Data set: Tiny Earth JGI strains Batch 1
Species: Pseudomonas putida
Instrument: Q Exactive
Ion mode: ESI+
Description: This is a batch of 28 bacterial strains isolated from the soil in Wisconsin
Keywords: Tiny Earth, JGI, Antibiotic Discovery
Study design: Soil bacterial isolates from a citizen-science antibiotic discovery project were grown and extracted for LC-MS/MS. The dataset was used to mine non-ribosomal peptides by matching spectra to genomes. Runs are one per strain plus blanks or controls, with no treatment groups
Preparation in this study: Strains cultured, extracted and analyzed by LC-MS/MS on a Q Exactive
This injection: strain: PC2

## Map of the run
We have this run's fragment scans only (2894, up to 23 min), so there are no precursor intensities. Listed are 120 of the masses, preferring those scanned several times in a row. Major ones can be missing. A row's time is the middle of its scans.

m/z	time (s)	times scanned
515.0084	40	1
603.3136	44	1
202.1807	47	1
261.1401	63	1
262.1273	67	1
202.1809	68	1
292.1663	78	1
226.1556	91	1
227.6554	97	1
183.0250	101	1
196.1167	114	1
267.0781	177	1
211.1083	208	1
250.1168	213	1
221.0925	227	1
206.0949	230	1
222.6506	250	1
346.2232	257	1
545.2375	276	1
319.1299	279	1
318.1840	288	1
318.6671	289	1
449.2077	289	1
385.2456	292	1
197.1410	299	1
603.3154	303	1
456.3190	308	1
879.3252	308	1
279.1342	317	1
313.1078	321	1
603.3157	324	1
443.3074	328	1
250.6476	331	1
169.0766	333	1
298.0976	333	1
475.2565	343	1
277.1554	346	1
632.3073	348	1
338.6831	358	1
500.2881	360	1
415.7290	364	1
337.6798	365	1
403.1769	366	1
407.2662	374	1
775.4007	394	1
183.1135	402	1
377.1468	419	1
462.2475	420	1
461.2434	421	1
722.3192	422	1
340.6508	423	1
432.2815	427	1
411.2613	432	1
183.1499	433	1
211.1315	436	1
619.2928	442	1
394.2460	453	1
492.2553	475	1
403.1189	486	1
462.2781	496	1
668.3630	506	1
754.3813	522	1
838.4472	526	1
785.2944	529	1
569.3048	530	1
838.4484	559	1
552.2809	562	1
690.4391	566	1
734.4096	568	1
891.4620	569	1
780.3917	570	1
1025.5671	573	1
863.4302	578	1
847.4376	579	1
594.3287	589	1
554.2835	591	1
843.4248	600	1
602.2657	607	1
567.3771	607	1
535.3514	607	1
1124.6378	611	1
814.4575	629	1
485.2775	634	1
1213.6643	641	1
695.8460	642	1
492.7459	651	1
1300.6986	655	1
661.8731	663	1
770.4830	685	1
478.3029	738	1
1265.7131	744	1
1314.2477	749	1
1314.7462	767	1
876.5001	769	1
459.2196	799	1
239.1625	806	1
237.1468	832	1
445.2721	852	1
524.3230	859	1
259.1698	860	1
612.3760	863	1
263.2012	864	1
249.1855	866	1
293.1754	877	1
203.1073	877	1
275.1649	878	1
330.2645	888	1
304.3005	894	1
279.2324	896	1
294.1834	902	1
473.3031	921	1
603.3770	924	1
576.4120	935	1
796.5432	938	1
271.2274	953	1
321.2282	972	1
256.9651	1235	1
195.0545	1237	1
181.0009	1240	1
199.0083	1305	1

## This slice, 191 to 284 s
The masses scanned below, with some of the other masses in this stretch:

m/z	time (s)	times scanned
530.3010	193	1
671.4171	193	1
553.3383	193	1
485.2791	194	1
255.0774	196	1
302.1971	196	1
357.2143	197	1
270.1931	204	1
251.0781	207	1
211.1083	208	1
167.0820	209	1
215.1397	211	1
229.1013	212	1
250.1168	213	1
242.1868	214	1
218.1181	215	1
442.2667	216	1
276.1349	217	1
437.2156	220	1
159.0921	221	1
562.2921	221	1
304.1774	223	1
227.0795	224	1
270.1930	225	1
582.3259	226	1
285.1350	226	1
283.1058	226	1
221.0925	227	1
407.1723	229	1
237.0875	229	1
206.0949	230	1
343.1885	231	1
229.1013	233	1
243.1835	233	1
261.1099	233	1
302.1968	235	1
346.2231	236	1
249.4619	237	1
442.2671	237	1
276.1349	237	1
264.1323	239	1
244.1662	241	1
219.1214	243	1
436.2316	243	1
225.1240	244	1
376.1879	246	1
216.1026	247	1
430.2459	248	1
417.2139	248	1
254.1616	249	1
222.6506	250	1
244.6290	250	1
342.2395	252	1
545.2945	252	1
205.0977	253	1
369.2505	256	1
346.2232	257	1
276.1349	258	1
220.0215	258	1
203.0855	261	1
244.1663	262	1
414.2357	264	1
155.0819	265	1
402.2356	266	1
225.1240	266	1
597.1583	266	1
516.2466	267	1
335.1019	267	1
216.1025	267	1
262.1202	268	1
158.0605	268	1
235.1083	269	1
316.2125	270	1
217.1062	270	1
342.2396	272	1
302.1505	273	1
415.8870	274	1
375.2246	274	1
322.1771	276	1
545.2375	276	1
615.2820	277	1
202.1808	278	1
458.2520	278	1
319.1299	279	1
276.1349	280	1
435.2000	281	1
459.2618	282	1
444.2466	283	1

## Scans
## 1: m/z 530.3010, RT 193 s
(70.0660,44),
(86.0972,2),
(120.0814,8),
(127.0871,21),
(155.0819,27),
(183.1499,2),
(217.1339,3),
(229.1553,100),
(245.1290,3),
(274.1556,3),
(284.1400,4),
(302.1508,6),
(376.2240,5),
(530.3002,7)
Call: [M+H]+ of C27H39N5O6; a weak lead is CCC(C)C(NC(=O)C1CCCN1C(=O)C(Cc1ccccc1)NC(=O)C1CCCN1C(=O)CN)C(=O)O or something close to it. Class: Polypeptides.
Peak assignments:
- 530.3002 precursor
- 376.2240 C20H30N3O4+
- 302.1508 C16H20N3O3+
- 229.1553 C11H21N2O3+
- 155.0819 C7H11N2O2+
- 127.0871 C6H11N2O+
- 120.0814 C8H10N+
- 70.0660 C4H8N+
Chance of each structure for C27H39N5O6 [M+H]+:
- CCC(C)C(NC(=O)C1CCCN1C(=O)C(Cc1ccccc1)NC(=O)C1CCCN1C(=O)CN)C(=O)O, p=31%
- CC(C)CC(NC(=O)C1CCCN1C(=O)C(Cc1ccccc1)NC(=O)C1CCCN1C(=O)CN)C(=O)O, p=21%
- something else, p=48%

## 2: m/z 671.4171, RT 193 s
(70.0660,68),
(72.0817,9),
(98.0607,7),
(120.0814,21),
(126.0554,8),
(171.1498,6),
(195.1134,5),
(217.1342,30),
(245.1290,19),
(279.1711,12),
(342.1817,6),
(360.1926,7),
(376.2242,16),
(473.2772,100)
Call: [M+H]+ of C35H54N6O7; a weak lead is CC(C)CC(NC(=O)C(Cc1ccccc1)NC(=O)C1CCCN1C(=O)C1CCCN1C(=O)C(NC(=O)C(N)C(C)C)C(C)C)C(=O)O or something close to it. Class: Polypeptides.
Peak assignments:
- 473.2772 C25H37N4O5+
- 376.2242 C20H30N3O4+
- 360.1926 C19H26N3O4+
- 342.1817 C19H24N3O3+
- 279.1711 C15H23N2O3+
- 245.1290 C14H17N2O2+
- 217.1342 C13H17N2O+
- 195.1134 C10H15N2O2+
- 171.1498 C9H19N2O+
- 126.0554 C6H8NO2+
- 120.0814 C8H10N+
- 98.0607 C5H8NO+
- 72.0817 C4H10N+
- 70.0660 C4H8N+

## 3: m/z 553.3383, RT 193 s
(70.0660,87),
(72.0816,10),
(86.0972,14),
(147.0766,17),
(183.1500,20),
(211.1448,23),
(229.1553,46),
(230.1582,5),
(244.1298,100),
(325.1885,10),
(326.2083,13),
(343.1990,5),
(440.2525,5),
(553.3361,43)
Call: [M+H]+ of C26H44N6O7; a weak lead is CC(C)CC(N)C(=O)N1CCCC1C(=O)NC(C(=O)N1CCCC1C(=O)NC(CCC(N)=O)C(=O)O)C(C)C or something close to it.
Peak assignments:
- 553.3361 precursor
- 440.2525 C20H34N5O6+
- 343.1990 C15H27N4O5+
- 326.2083 C16H28N3O4+
- 325.1885 C15H25N4O4+
- 244.1298 C10H18N3O4+
- 229.1553 C11H21N2O3+
- 211.1448 C11H19N2O2+
- 183.1500 C10H19N2O+
- 147.0766 C5H11N2O3+
- 86.0972 C5H12N+
- 72.0816 C4H10N+
- 70.0660 C4H8N+
Chance of each structure for C26H44N6O7 [M+H]+:
- CC(C)CC(N)C(=O)N1CCCC1C(=O)NC(C(=O)N1CCCC1C(=O)NC(CCC(N)=O)C(=O)O)C(C)C, p=32%
- something else, p=68%

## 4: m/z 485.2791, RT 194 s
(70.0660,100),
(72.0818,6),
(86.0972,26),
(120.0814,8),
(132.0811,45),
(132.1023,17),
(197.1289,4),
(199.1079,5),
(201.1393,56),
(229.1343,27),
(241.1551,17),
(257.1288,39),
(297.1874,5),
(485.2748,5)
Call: C26H37N4O5+; most likely C26H36N4O5 as [M+H]+. No structure assigned. Class: Carboxylic acids and derivatives.
Peak assignments:
- 485.2748 precursor
- 257.1288 C15H17N2O2+
- 241.1551 C12H21N2O3+
- 229.1343 C14H17N2O+
- 201.1393 C13H17N2+
- 199.1079 C9H15N2O3+
- 197.1289 C10H17N2O2+
- 132.1023 C6H14NO2+
- 132.0811 C9H10N+
- 120.0814 C8H10N+
- 86.0972 C5H12N+
- 72.0818 C4H10N+
- 70.0660 C4H8N+

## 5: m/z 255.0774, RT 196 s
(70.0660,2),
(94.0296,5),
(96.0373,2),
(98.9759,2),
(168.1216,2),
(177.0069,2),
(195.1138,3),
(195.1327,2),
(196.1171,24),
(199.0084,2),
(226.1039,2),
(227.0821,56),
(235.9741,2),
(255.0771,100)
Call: Precursor loses CO to 227.0821. Small ions: 94.0296 C5H4NO+.

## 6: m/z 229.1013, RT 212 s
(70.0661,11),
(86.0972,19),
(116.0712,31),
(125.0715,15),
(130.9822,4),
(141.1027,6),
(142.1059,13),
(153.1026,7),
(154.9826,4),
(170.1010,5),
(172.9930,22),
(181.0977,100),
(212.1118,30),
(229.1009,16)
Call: C10H17N2O2S+; most likely C10H16N2O2S as [M+H]+. No structure assigned. Class: Carboxylic acids and derivatives.
Peak assignments:
- 229.1009 precursor
- 181.0977 C9H13N2O2+ loss of CH4S
- 170.1010 C9H16NS+ loss of CHNO2
- 153.1026 C8H13N2O+ loss of C2H4OS
- 141.1027 C7H13N2O+ loss of C3H4OS
- 125.0715 C6H9N2O+
- 116.0712 C5H10NO2+
- 86.0972 C5H12N+
- 70.0661 C4H8N+
Chance of each structure for C10H16N2O2S [M+H]+:
- cyclo(methionylpropyl), CSCCC1NC(=O)C2CCCN2C1=O, p=30%
- something else, p=70%

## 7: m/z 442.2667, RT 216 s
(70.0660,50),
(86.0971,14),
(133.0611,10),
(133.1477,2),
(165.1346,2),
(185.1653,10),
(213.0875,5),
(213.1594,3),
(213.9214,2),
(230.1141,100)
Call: C20H36N5O6+; most likely C20H35N5O6 as [M+H]+. No structure assigned.
Peak assignments:
- 230.1141 C9H16N3O4+
- 213.0875 C9H13N2O4+
- 185.1653 C10H21N2O+
- 133.0611 C4H9N2O3+
- 86.0971 C5H12N+
- 70.0660 C4H8N+
Chance of each structure for C20H35N5O6 [M+H]+:
- CC(C)CC(N)C(=O)NC(C(=O)N1CCCC1C(=O)NC(CC(N)=O)C(=O)O)C(C)C (in silico), p=7%
- CCC(C)C(N)C(=O)NC(C(=O)N1CCCC1C(=O)NC(CC(N)=O)C(=O)O)C(C)C (in silico), p=4%
- something else, p=89%

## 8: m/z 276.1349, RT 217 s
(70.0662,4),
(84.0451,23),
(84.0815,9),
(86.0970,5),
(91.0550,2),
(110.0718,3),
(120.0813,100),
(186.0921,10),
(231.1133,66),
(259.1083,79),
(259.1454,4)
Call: Ion formula C14H18N3O3+; adduct and structure open.
Peak assignments:
- 259.1083 C14H15N2O3+ loss of NH3
- 231.1133 C13H15N2O2+ loss of CH3NO
- 186.0921 C12H12NO+ loss of C2H6N2O2
- 120.0813 C8H10N+
- 86.0970 C5H12N+
- 84.0815 C5H10N+
- 84.0451 C4H6NO+

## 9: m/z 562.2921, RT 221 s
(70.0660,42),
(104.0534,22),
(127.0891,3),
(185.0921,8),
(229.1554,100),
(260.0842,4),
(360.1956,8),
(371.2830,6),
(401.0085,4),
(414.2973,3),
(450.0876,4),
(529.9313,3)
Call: C24H44N5O8S+; most likely C24H43N5O8S as [M+H]+. No structure assigned.
Peak assignments:
- 371.2830 C22H35N4O+
- 360.1956 C16H30N3O4S+
- 229.1554 C11H21N2O3+
- 185.0921 C8H13N2O3+
- 104.0534 C4H10NS+
- 70.0660 C4H8N+
Chance of each structure for C24H43N5O8S [M+H]+:
- CSCCC(NC(=O)C(NC(=O)C(N)C(C)O)C(C)O)C(=O)N1CCCC1C(=O)NC(CC(C)C)C(=O)O (in silico), p=7%
- CCC(C)C(NC(=O)C1CCCN1C(=O)C(CCSC)NC(=O)C(NC(=O)C(N)C(C)O)C(C)O)C(=O)O (in silico), p=5%
- something else, p=88%

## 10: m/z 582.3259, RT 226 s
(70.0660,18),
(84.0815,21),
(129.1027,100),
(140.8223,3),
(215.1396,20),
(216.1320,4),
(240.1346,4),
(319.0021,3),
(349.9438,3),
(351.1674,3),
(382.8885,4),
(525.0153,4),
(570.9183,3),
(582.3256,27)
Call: C26H44N7O8+; most likely C26H43N7O8 as [M+H]+. No structure assigned.
Peak assignments:
- 582.3256 precursor
- 240.1346 C11H18N3O3+
- 215.1396 C10H19N2O3+
- 129.1027 C6H13N2O+
- 84.0815 C5H10N+
- 70.0660 C4H8N+
Chance of each structure for C26H43N7O8 [M+H]+:
- CC(C)C(NC(=O)C1CCCN1C(=O)C(CCCCN)NC(=O)C(CCC(N)=O)NC(=O)C1CCC(=O)N1)C(=O)O (in silico), p=21%
- something else, p=79%

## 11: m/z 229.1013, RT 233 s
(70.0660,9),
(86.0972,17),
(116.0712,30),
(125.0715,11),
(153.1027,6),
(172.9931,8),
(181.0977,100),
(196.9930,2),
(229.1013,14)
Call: C10H17N2O2S+; most likely C10H16N2O2S as [M+H]+. No structure assigned. Class: Carboxylic acids and derivatives.
Peak assignments:
- 229.1013 precursor
- 181.0977 C9H13N2O2+ loss of CH4S
- 153.1027 C8H13N2O+ loss of C2H4OS
- 125.0715 C6H9N2O+
- 116.0712 C5H10NO2+
- 86.0972 C5H12N+
- 70.0660 C4H8N+
Chance of each structure for C10H16N2O2S [M+H]+:
- cyclo(methionylpropyl), CSCCC1NC(=O)C2CCCN2C1=O, p=30%
- something else, p=70%

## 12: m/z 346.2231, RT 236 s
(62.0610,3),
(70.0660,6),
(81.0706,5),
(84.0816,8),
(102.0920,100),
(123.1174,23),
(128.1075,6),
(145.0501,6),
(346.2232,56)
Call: C17H32NO6+; most likely C17H31NO6 as [M+H]+. No structure assigned.
Peak assignments:
- 346.2232 precursor
- 145.0501 C6H9O4+
- 128.1075 C7H14NO+
- 123.1174 C9H15+
- 102.0920 C5H12NO+
- 84.0816 C5H10N+
- 81.0706 C6H9+
- 70.0660 C4H8N+
Chance of each structure for C17H31NO6 [M+H]+:
- CC1(C)CC(OC(=O)CCC(=O)OCCO)CC(C)(C)N1CCO (in silico), p=16%
- CC1(C)CC(OCCOC(=O)CCC(=O)O)CC(C)(C)N1CCO (in silico), p=5%
- something else, p=79%

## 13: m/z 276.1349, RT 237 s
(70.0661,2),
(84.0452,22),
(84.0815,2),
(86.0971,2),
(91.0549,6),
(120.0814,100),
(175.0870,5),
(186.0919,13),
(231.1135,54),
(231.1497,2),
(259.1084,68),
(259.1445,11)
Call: Ion formula C14H18N3O3+; adduct and structure open. Class: Carboxylic acids and derivatives.
Peak assignments:
- 259.1084 C14H15N2O3+ loss of NH3
- 231.1135 C13H15N2O2+ loss of CH3NO
- 186.0919 C12H12NO+ loss of C2H6N2O2
- 175.0870 C10H11N2O+
- 120.0814 C8H10N+
- 91.0549 C7H7+
- 84.0452 C4H6NO+

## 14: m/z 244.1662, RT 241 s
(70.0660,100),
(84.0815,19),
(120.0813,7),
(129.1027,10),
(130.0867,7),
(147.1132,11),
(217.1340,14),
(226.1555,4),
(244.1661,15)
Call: C11H22N3O3+; most likely C11H21N3O3 as [M+H]+. No structure assigned. Class: Carboxylic acids and derivatives.
Peak assignments:
- 244.1661 precursor
- 147.1132 C6H15N2O2+ loss of C5H7NO
- 130.0867 C6H12NO2+
- 129.1027 C6H13N2O+
- 120.0813 C8H10N+
- 84.0815 C5H10N+
- 70.0660 C4H8N+
Chance of each structure for C11H21N3O3 [M+H]+:
- Lysylproline, NCCCCC(N)C(=O)N1CCCC1C(=O)O, p=8%
- prolyllysine, NCCCCC(NC(=O)C1CCCN1)C(=O)O, p=8%
- something else, p=84%

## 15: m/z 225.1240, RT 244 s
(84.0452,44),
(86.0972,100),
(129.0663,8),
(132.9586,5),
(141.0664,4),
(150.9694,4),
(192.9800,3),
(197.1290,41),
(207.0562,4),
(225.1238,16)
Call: Ion formula C11H17N2O3+; adduct and structure open. Class: Carboxylic acids and derivatives.
Peak assignments:
- 225.1238 precursor
- 197.1290 C10H17N2O2+ loss of CO
- 141.0664 C6H9N2O2+ loss of C5H8O
- 129.0663 C5H9N2O2+ loss of C6H8O
- 86.0972 C5H12N+
- 84.0452 C4H6NO+
Chance of each structure:
- Pyroglutamylleucine, CC(C)CC(NC(=O)C1CCC(=O)N1)C(=O)O as [M+H-H2O]+, p=14%
- CC(C)CC1NC(=O)C(CCC(=O)O)NC1=O as [M+H-H2O]+, p=13%
- CC(C)CC1NC(=O)C2CC(=O)CN2C1=O as [M+H]+ (in silico), p=3%
- something else, p=70%

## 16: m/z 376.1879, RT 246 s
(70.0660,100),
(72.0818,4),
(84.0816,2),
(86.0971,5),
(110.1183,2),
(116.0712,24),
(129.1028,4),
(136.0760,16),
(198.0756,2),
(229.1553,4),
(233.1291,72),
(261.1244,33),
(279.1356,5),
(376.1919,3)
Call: C19H26N3O5+; most likely C19H25N3O5 as [M+H]+. No structure assigned.
Peak assignments:
- 376.1919 precursor
- 279.1356 C14H19N2O4+ loss of C5H7NO
- 261.1244 C14H17N2O3+
- 233.1291 C13H17N2O2+
- 229.1553 C11H21N2O3+
- 136.0760 C8H10NO+
- 129.1028 C6H13N2O+
- 116.0712 C5H10NO2+
- 86.0971 C5H12N+
- 72.0818 C4H10N+
- 70.0660 C4H8N+
Chance of each structure for C19H25N3O5 [M+H]+:
- Pro-Tyr-Pro, O=C(NC(Cc1ccc(O)cc1)C(=O)N1CCCC1C(=O)O)C1CCCN1, p=46%
- Tyr-Pro-Pro, NC(Cc1ccc(O)cc1)C(=O)N1CCCC1C(=O)N1CCCC1C(=O)O, p=6%
- something else, p=48%

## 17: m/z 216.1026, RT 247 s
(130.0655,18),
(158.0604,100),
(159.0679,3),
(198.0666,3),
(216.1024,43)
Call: C13H14NO2+; most likely C13H13NO2 as [M+H]+. No structure assigned.
Peak assignments:
- 216.1024 precursor
- 158.0604 C10H8NO+ loss of C3H6O
- 130.0655 C9H8N+ loss of C4H6O2

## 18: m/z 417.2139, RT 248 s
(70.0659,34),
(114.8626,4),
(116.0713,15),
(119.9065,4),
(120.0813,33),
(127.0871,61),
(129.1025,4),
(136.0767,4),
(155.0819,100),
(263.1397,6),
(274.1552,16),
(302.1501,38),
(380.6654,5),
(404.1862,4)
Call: C21H29N4O5+; most likely C21H28N4O5 as [M+H]+. No structure assigned. Class: Polypeptides.
Peak assignments:
- 302.1501 C16H20N3O3+
- 274.1552 C15H20N3O2+
- 263.1397 C14H19N2O3+
- 155.0819 C7H11N2O2+
- 129.1025 C6H13N2O+
- 127.0871 C6H11N2O+
- 120.0813 C8H10N+
- 116.0713 C5H10NO2+
- 70.0659 C4H8N+
Chance of each structure for C21H28N4O5 [M+H]+:
- NCC(=O)N1CCCC1C(=O)NC(Cc1ccccc1)C(=O)N1CCCC1C(=O)O (in silico), p=21%
- something else, p=79%

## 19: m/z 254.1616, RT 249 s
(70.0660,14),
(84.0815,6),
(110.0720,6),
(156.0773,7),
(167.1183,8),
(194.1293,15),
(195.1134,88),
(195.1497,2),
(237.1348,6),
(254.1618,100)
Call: Ion formula C11H20N5O2+; adduct and structure open.
Peak assignments:
- 254.1618 precursor
- 237.1348 C11H17N4O2+ loss of NH3
- 195.1134 C10H15N2O2+ loss of CH5N3
- 194.1293 C10H16N3O+ loss of CH4N2O
- 167.1183 C9H15N2O+ loss of C2H5N3O
- 156.0773 C6H10N3O2+ loss of C5H10N2
- 110.0720 C5H8N3+
- 84.0815 C5H10N+
- 70.0660 C4H8N+

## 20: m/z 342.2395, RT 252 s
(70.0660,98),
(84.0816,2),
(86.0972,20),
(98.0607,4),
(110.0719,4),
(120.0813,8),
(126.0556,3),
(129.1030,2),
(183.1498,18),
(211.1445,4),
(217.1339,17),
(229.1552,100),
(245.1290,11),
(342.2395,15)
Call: [M+H]+, C17H31N3O4, CCC(C)C(N)C(=O)N1CCCC1C(=O)NC(C(=O)O)C(C)CC, diprotin A [level 2] Isomers are not excluded.
Peak assignments:
- 342.2395 precursor
- 229.1552 C11H21N2O3+
- 211.1445 C11H19N2O2+
- 183.1498 C10H19N2O+
- 126.0556 C6H8NO2+
- 98.0607 C5H8NO+
- 86.0972 C5H12N+
- 70.0660 C4H8N+

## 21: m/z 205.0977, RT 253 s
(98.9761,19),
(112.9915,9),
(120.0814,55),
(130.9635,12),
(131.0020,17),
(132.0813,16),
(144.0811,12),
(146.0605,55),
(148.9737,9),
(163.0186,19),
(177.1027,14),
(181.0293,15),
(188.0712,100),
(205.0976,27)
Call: C11H13N2O2+; most likely C11H12N2O2 as [M+H]+. No structure assigned.
Peak assignments:
- 205.0976 precursor
- 188.0712 C11H10NO2+ loss of NH3
- 177.1027 C10H13N2O+ loss of CO
- 146.0605 C9H8NO+ loss of C2H5NO
- 144.0811 C10H10N+ loss of CH3NO2
- 132.0813 C9H10N+ loss of C2H3NO2
- 120.0814 C8H10N+ loss of C3H3NO2
Chance of each structure for C11H12N2O2 [M+H]+:
- Tryptophan, NC(Cc1c[nH]c2ccccc12)C(=O)O, p=25%
- 2-(1H-indol-3-ylmethylamino)acetic acid, O=C(O)CNCc1c[nH]c2ccccc12, p=18%
- something else, p=57%

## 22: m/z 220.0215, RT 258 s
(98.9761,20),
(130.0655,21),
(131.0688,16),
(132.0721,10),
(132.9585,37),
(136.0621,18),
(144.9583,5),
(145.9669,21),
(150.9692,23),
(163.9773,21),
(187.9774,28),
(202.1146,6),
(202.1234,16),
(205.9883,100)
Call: Reads as inorganic or metal-containing ion.

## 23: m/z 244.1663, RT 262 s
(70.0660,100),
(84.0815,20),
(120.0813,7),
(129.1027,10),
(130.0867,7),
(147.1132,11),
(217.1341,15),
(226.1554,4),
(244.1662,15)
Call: C11H22N3O3+; most likely C11H21N3O3 as [M+H]+. No structure assigned. Class: Carboxylic acids and derivatives.
Peak assignments:
- 244.1662 precursor
- 226.1554 C11H20N3O2+ loss of H2O
- 147.1132 C6H15N2O2+ loss of C5H7NO
- 130.0867 C6H12NO2+
- 129.1027 C6H13N2O+
- 120.0813 C8H10N+
- 84.0815 C5H10N+
- 70.0660 C4H8N+
Chance of each structure for C11H21N3O3 [M+H]+:
- Lysylproline, NCCCCC(N)C(=O)N1CCCC1C(=O)O, p=8%
- prolyllysine, NCCCCC(NC(=O)C1CCCN1)C(=O)O, p=8%
- something else, p=84%

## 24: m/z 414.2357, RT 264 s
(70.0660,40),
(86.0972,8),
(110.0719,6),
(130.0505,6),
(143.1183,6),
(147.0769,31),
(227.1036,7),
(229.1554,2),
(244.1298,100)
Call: C18H32N5O6+; most likely C18H31N5O6 as [M+H]+. No structure assigned. Class: Polypeptides.
Peak assignments:
- 244.1298 C10H18N3O4+
- 227.1036 C10H15N2O4+
- 147.0769 C5H11N2O3+
- 143.1183 C7H15N2O+
- 130.0505 C5H8NO3+
- 110.0719 C5H8N3+
- 86.0972 C5H12N+
- 70.0660 C4H8N+
Chance of each structure for C18H31N5O6 [M+H]+:
- CC(C)CC(NC(=O)CN)C(=O)N1CCCC1C(=O)NC(CCC(N)=O)C(=O)O (in silico), p=6%
- CCC(C)C(NC(=O)CN)C(=O)N1CCCC1C(=O)NC(CCC(N)=O)C(=O)O (in silico), p=5%
- something else, p=89%

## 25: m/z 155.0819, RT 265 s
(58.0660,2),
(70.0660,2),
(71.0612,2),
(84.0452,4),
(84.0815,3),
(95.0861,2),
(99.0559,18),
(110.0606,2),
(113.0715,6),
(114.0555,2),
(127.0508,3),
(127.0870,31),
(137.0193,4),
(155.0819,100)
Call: Ion formula C7H11N2O2+; adduct and structure open. Class: Carboxylic acids and derivatives.
Peak assignments:
- 155.0819 precursor
- 127.0870 C6H11N2O+ loss of CO
- 127.0508 C5H7N2O2+ loss of C2H4
- 114.0555 C5H8NO2+ loss of C2H3N
- 113.0715 C5H9N2O+ loss of C2H2O
- 110.0606 C6H8NO+ loss of CH3NO
- 99.0559 C4H7N2O+ loss of C3H4O
- 84.0815 C5H10N+ loss of C2HNO2
- 84.0452 C4H6NO+ loss of C3H5NO
- 71.0612 C3H7N2+ loss of C4H4O2
- 70.0660 C4H8N+ loss of C3H3NO2
- 58.0660 C3H8N+ loss of C4H3NO2

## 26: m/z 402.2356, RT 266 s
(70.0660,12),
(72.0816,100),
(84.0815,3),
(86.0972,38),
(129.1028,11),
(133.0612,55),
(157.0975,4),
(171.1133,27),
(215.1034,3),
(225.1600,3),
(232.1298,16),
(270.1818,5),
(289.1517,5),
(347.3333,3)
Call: C17H32N5O6+; most likely C17H31N5O6 as [M+H]+. No structure assigned.
Peak assignments:
- 289.1517 C11H21N4O5+
- 270.1818 C13H24N3O3+
- 232.1298 C9H18N3O4+
- 171.1133 C8H15N2O2+
- 133.0612 C4H9N2O3+
- 129.1028 C6H13N2O+
- 86.0972 C5H12N+
- 72.0816 C4H10N+
- 70.0660 C4H8N+
Chance of each structure for C17H31N5O6 [M+H]+:
- CCC(C)C(N)C(=O)NCC(=O)NC(C(=O)NC(CC(N)=O)C(=O)O)C(C)C (in silico), p=10%
- CC(C)CC(N)C(=O)NCC(=O)NC(C(=O)NC(CC(N)=O)C(=O)O)C(C)C (in silico), p=6%
- something else, p=84%

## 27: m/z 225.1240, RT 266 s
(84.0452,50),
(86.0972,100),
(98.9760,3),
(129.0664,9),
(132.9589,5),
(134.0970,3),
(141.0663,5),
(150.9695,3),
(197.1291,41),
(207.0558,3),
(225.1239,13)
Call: Ion formula C11H17N2O3+; adduct and structure open. Class: Carboxylic acids and derivatives.
Peak assignments:
- 225.1239 precursor
- 197.1291 C10H17N2O2+ loss of CO
- 141.0663 C6H9N2O2+ loss of C5H8O
- 129.0664 C5H9N2O2+ loss of C6H8O
- 86.0972 C5H12N+
- 84.0452 C4H6NO+
Chance of each structure:
- Pyroglutamylleucine, CC(C)CC(NC(=O)C1CCC(=O)N1)C(=O)O as [M+H-H2O]+, p=14%
- CC(C)CC1NC(=O)C(CCC(=O)O)NC1=O as [M+H-H2O]+, p=13%
- CC(C)CC1NC(=O)C2CC(=O)CN2C1=O as [M+H]+ (in silico), p=3%
- something else, p=70%

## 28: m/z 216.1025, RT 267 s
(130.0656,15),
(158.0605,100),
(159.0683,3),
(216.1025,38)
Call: C13H14NO2+; most likely C13H13NO2 as [M+H]+. No structure assigned.
Peak assignments:
- 216.1025 precursor
- 158.0605 C10H8NO+ loss of C3H6O
- 130.0656 C9H8N+ loss of C4H6O2

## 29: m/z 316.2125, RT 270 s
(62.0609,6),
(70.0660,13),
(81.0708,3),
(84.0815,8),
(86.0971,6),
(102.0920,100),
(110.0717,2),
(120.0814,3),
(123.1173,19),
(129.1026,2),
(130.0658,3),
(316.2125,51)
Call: C16H30NO5+; most likely C16H29NO5 as [M+H]+. No structure assigned. Class: Fatty Acyls.
Peak assignments:
- 316.2125 precursor
- 123.1173 C9H15+
- 102.0920 C5H12NO+
- 86.0971 C5H12N+
- 84.0815 C5H10N+
- 70.0660 C4H8N+
- 62.0609 C2H8NO+
Chance of each structure for C16H29NO5 [M+H]+:
- COC(=O)CCC(=O)OCCN1C(C)(C)CC(O)CC1(C)C, p=8%
- CC1(C)CC(OC(=O)CCCC(=O)O)CC(C)(C)N1CCO (in silico), p=4%
- COC(=O)CCC(=O)OC1CC(C)(C)N(CCO)C(C)(C)C1 (in silico), p=4%
- something else, p=84%

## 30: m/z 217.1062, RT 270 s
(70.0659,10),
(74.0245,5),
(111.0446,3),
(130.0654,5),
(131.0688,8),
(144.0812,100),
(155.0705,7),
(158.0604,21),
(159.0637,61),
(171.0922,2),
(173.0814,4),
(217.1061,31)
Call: C13H14NO2+; most likely C13H13NO2 as [M+H]+. No structure assigned. The selected precursor is its M+1 isotope peak.

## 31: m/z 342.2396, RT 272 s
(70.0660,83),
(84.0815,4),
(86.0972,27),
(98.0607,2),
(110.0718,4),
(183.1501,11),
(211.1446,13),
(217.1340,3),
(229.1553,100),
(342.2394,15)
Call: C17H31N3O4, seen as [M+H]+. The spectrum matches diprotin A, O=C(NC(C(=O)O)C(C)CC)C1CCCN1C(=O)C(N)C(C)CC (MSI level 2). Regioisomers cannot be ruled out by MS2.
Peak assignments:
- 342.2394 precursor
- 229.1553 C11H21N2O3+
- 211.1446 C11H19N2O2+
- 183.1501 C10H19N2O+
- 98.0607 C5H8NO+
- 86.0972 C5H12N+
- 70.0660 C4H8N+

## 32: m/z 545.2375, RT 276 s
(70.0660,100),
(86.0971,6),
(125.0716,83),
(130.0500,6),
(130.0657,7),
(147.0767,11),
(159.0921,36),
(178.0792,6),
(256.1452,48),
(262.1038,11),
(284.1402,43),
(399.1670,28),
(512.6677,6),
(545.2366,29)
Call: C25H33N6O8+; most likely C25H32N6O8 as [M+H]+. No structure assigned. Class: Polypeptides.
Peak assignments:
- 545.2366 precursor
- 399.1670 C20H23N4O5+
- 284.1402 C16H18N3O2+
- 262.1038 C9H16N3O6+
- 256.1452 C15H18N3O+
- 159.0921 C10H11N2+
- 147.0767 C5H11N2O3+
- 130.0657 C9H8N+
- 130.0500 C5H8NO3+
- 125.0716 C6H9N2O+
- 86.0971 C5H12N+
- 70.0660 C4H8N+
Chance of each structure for C25H32N6O8 [M+H]+:
- NC(=O)CCC(NC(=O)C(CC(=O)O)NC(=O)C(Cc1c[nH]c2ccccc12)NC(=O)C1CCCN1)C(=O)O (in silico), p=22%
- something else, p=78%

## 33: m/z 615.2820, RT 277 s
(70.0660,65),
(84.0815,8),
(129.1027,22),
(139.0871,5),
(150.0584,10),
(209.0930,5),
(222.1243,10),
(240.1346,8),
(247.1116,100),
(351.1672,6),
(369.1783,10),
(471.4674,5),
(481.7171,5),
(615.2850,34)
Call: C26H43N6O9S+; most likely C26H42N6O9S as [M+H]+. No structure assigned. Class: Polypeptides.
Peak assignments:
- 615.2850 precursor
- 369.1783 C16H25N4O6+
- 247.1116 C10H19N2O3S+
- 240.1346 C11H18N3O3+
- 222.1243 C11H16N3O2+
- 209.0930 C10H13N2O3+
- 150.0584 C5H12NO2S+
- 139.0871 C7H11N2O+
- 129.1027 C6H13N2O+
- 84.0815 C5H10N+
- 70.0660 C4H8N+
Chance of each structure for C26H42N6O9S [M+H]+:
- CSCCC(NC(=O)C1CCCN1C(=O)C(CCC(=O)O)NC(=O)C(CCCCN)NC(=O)C1CCC(=O)N1)C(=O)O (in silico), p=21%
- something else, p=79%

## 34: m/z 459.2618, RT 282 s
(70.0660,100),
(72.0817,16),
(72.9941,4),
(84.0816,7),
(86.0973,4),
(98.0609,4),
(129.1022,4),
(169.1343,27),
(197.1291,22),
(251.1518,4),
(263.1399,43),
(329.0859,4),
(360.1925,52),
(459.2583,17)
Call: C24H35N4O5+; most likely C24H34N4O5 as [M+H]+. No structure assigned. Class: Polypeptides.
Peak assignments:
- 459.2583 precursor
- 360.1925 C19H26N3O4+ loss of C5H9NO
- 263.1399 C14H19N2O3+
- 197.1291 C10H17N2O2+
- 169.1343 C9H17N2O+
- 129.1022 C6H13N2O+
- 84.0816 C5H10N+
- 72.0817 C4H10N+
- 70.0660 C4H8N+
Chance of each structure for C24H34N4O5 [M+H]+:
- CC(C)C(N)C(=O)N1CCCC1C(=O)N1CCCC1C(=O)NC(Cc1ccccc1)C(=O)O (in silico), p=22%
- something else, p=78%

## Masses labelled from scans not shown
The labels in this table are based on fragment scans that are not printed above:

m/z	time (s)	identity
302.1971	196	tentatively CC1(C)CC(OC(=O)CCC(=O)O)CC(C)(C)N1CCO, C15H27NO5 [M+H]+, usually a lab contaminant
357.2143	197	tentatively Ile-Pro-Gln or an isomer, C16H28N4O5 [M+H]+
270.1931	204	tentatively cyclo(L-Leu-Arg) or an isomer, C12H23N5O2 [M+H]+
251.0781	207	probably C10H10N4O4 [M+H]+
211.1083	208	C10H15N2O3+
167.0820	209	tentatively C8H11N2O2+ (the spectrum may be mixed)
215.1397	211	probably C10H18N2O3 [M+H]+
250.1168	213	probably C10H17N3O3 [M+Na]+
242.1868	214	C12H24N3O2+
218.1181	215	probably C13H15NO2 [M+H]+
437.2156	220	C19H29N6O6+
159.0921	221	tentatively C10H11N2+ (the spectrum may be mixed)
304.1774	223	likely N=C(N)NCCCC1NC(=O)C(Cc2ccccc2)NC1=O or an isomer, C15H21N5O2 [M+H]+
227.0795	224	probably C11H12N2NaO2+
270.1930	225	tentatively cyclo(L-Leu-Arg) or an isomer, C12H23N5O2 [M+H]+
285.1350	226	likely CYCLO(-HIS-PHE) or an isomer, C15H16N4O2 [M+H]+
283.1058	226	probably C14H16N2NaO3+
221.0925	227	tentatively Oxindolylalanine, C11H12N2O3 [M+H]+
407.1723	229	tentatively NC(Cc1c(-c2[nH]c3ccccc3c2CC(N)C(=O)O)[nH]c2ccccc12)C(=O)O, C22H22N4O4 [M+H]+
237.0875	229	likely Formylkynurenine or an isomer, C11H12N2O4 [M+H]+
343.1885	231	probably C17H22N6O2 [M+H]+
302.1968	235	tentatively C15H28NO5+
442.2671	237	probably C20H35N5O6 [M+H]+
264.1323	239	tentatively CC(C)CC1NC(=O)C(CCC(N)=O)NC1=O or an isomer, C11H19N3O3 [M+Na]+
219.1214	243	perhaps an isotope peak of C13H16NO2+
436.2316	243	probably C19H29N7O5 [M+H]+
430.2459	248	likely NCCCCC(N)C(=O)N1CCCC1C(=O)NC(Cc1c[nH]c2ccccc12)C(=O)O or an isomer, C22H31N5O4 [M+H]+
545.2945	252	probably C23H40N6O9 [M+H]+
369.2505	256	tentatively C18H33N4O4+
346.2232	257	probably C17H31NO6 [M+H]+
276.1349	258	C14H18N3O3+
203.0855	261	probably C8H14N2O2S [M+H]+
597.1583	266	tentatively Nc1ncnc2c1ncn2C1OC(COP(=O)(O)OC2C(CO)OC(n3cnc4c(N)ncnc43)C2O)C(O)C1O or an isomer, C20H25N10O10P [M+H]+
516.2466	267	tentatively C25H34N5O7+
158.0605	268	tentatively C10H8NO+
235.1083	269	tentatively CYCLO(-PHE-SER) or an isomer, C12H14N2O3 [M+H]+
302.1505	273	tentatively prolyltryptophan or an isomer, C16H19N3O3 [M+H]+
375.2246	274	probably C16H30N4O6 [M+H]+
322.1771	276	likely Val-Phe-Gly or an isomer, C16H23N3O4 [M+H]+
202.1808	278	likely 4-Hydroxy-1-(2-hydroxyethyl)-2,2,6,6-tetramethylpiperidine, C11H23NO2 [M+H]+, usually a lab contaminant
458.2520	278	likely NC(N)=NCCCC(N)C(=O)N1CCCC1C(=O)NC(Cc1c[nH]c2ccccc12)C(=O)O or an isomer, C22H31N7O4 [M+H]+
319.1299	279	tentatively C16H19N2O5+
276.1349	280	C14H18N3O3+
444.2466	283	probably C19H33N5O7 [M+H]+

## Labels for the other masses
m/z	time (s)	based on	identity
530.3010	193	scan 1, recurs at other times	tentatively CCC(C)C(NC(=O)C1CCCN1C(=O)C(Cc1ccccc1)NC(=O)C1CCCN1C(=O)CN)C(=O)O or an isomer, C27H39N5O6 [M+H]+ (perhaps background, or a peak's tail)
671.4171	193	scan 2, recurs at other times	tentatively CC(C)CC(NC(=O)C(Cc1ccccc1)NC(=O)C1CCCN1C(=O)C1CCCN1C(=O)C(NC(=O)C(N)C(C)C)C(C)C)C(=O)O or an isomer, C35H54N6O7 [M+H]+ (perhaps background, or a peak's tail)
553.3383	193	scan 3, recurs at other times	tentatively CC(C)CC(N)C(=O)N1CCCC1C(=O)NC(C(=O)N1CCCC1C(=O)NC(CCC(N)=O)C(=O)O)C(C)C or an isomer, C26H44N6O7 [M+H]+ (perhaps background, or a peak's tail)
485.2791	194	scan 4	probably C26H36N4O5 [M+H]+
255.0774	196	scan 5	unassigned
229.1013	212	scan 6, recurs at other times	probably C10H16N2O2S [M+H]+ (perhaps background, or a peak's tail)
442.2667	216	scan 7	probably C20H35N5O6 [M+H]+
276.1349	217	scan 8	C14H18N3O3+
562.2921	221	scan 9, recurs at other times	probably C24H43N5O8S [M+H]+ (perhaps background, or a peak's tail)
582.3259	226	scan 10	probably C26H43N7O8 [M+H]+
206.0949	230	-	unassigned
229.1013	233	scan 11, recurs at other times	probably C10H16N2O2S [M+H]+ (perhaps background, or a peak's tail)
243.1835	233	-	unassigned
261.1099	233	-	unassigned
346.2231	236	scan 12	probably C17H31NO6 [M+H]+
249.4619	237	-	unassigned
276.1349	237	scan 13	C14H18N3O3+
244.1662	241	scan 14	probably C11H21N3O3 [M+H]+
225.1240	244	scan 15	C11H17N2O3+
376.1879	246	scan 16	probably C19H25N3O5 [M+H]+
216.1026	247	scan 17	probably C13H13NO2 [M+H]+
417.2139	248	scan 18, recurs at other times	probably C21H28N4O5 [M+H]+ (perhaps background, or a peak's tail)
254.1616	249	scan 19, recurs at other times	C11H20N5O2+ (perhaps background, or a peak's tail)
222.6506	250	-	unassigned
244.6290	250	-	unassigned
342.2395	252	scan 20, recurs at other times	putatively diprotin A or an isomer, C17H31N3O4 [M+H]+ (perhaps background, or a peak's tail)
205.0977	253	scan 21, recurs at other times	probably C11H12N2O2 [M+H]+ (perhaps background, or a peak's tail)
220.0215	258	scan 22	probably an inorganic or metal-containing ion
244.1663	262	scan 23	probably C11H21N3O3 [M+H]+
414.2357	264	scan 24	probably C18H31N5O6 [M+H]+
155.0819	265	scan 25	C7H11N2O2+
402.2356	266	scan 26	probably C17H31N5O6 [M+H]+
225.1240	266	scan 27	C11H17N2O3+
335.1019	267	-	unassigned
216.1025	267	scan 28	probably C13H13NO2 [M+H]+
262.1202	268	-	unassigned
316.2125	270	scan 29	probably C16H29NO5 [M+H]+
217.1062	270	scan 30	perhaps an isotope peak of C13H14NO2+
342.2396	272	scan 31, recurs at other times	putatively diprotin A or an isomer, C17H31N3O4 [M+H]+ (perhaps background, or a peak's tail)
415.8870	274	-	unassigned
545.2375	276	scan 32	probably C25H32N6O8 [M+H]+
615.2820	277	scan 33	probably C26H42N6O9S [M+H]+
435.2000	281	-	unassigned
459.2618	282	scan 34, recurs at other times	probably C24H34N4O5 [M+H]+ (perhaps background, or a peak's tail)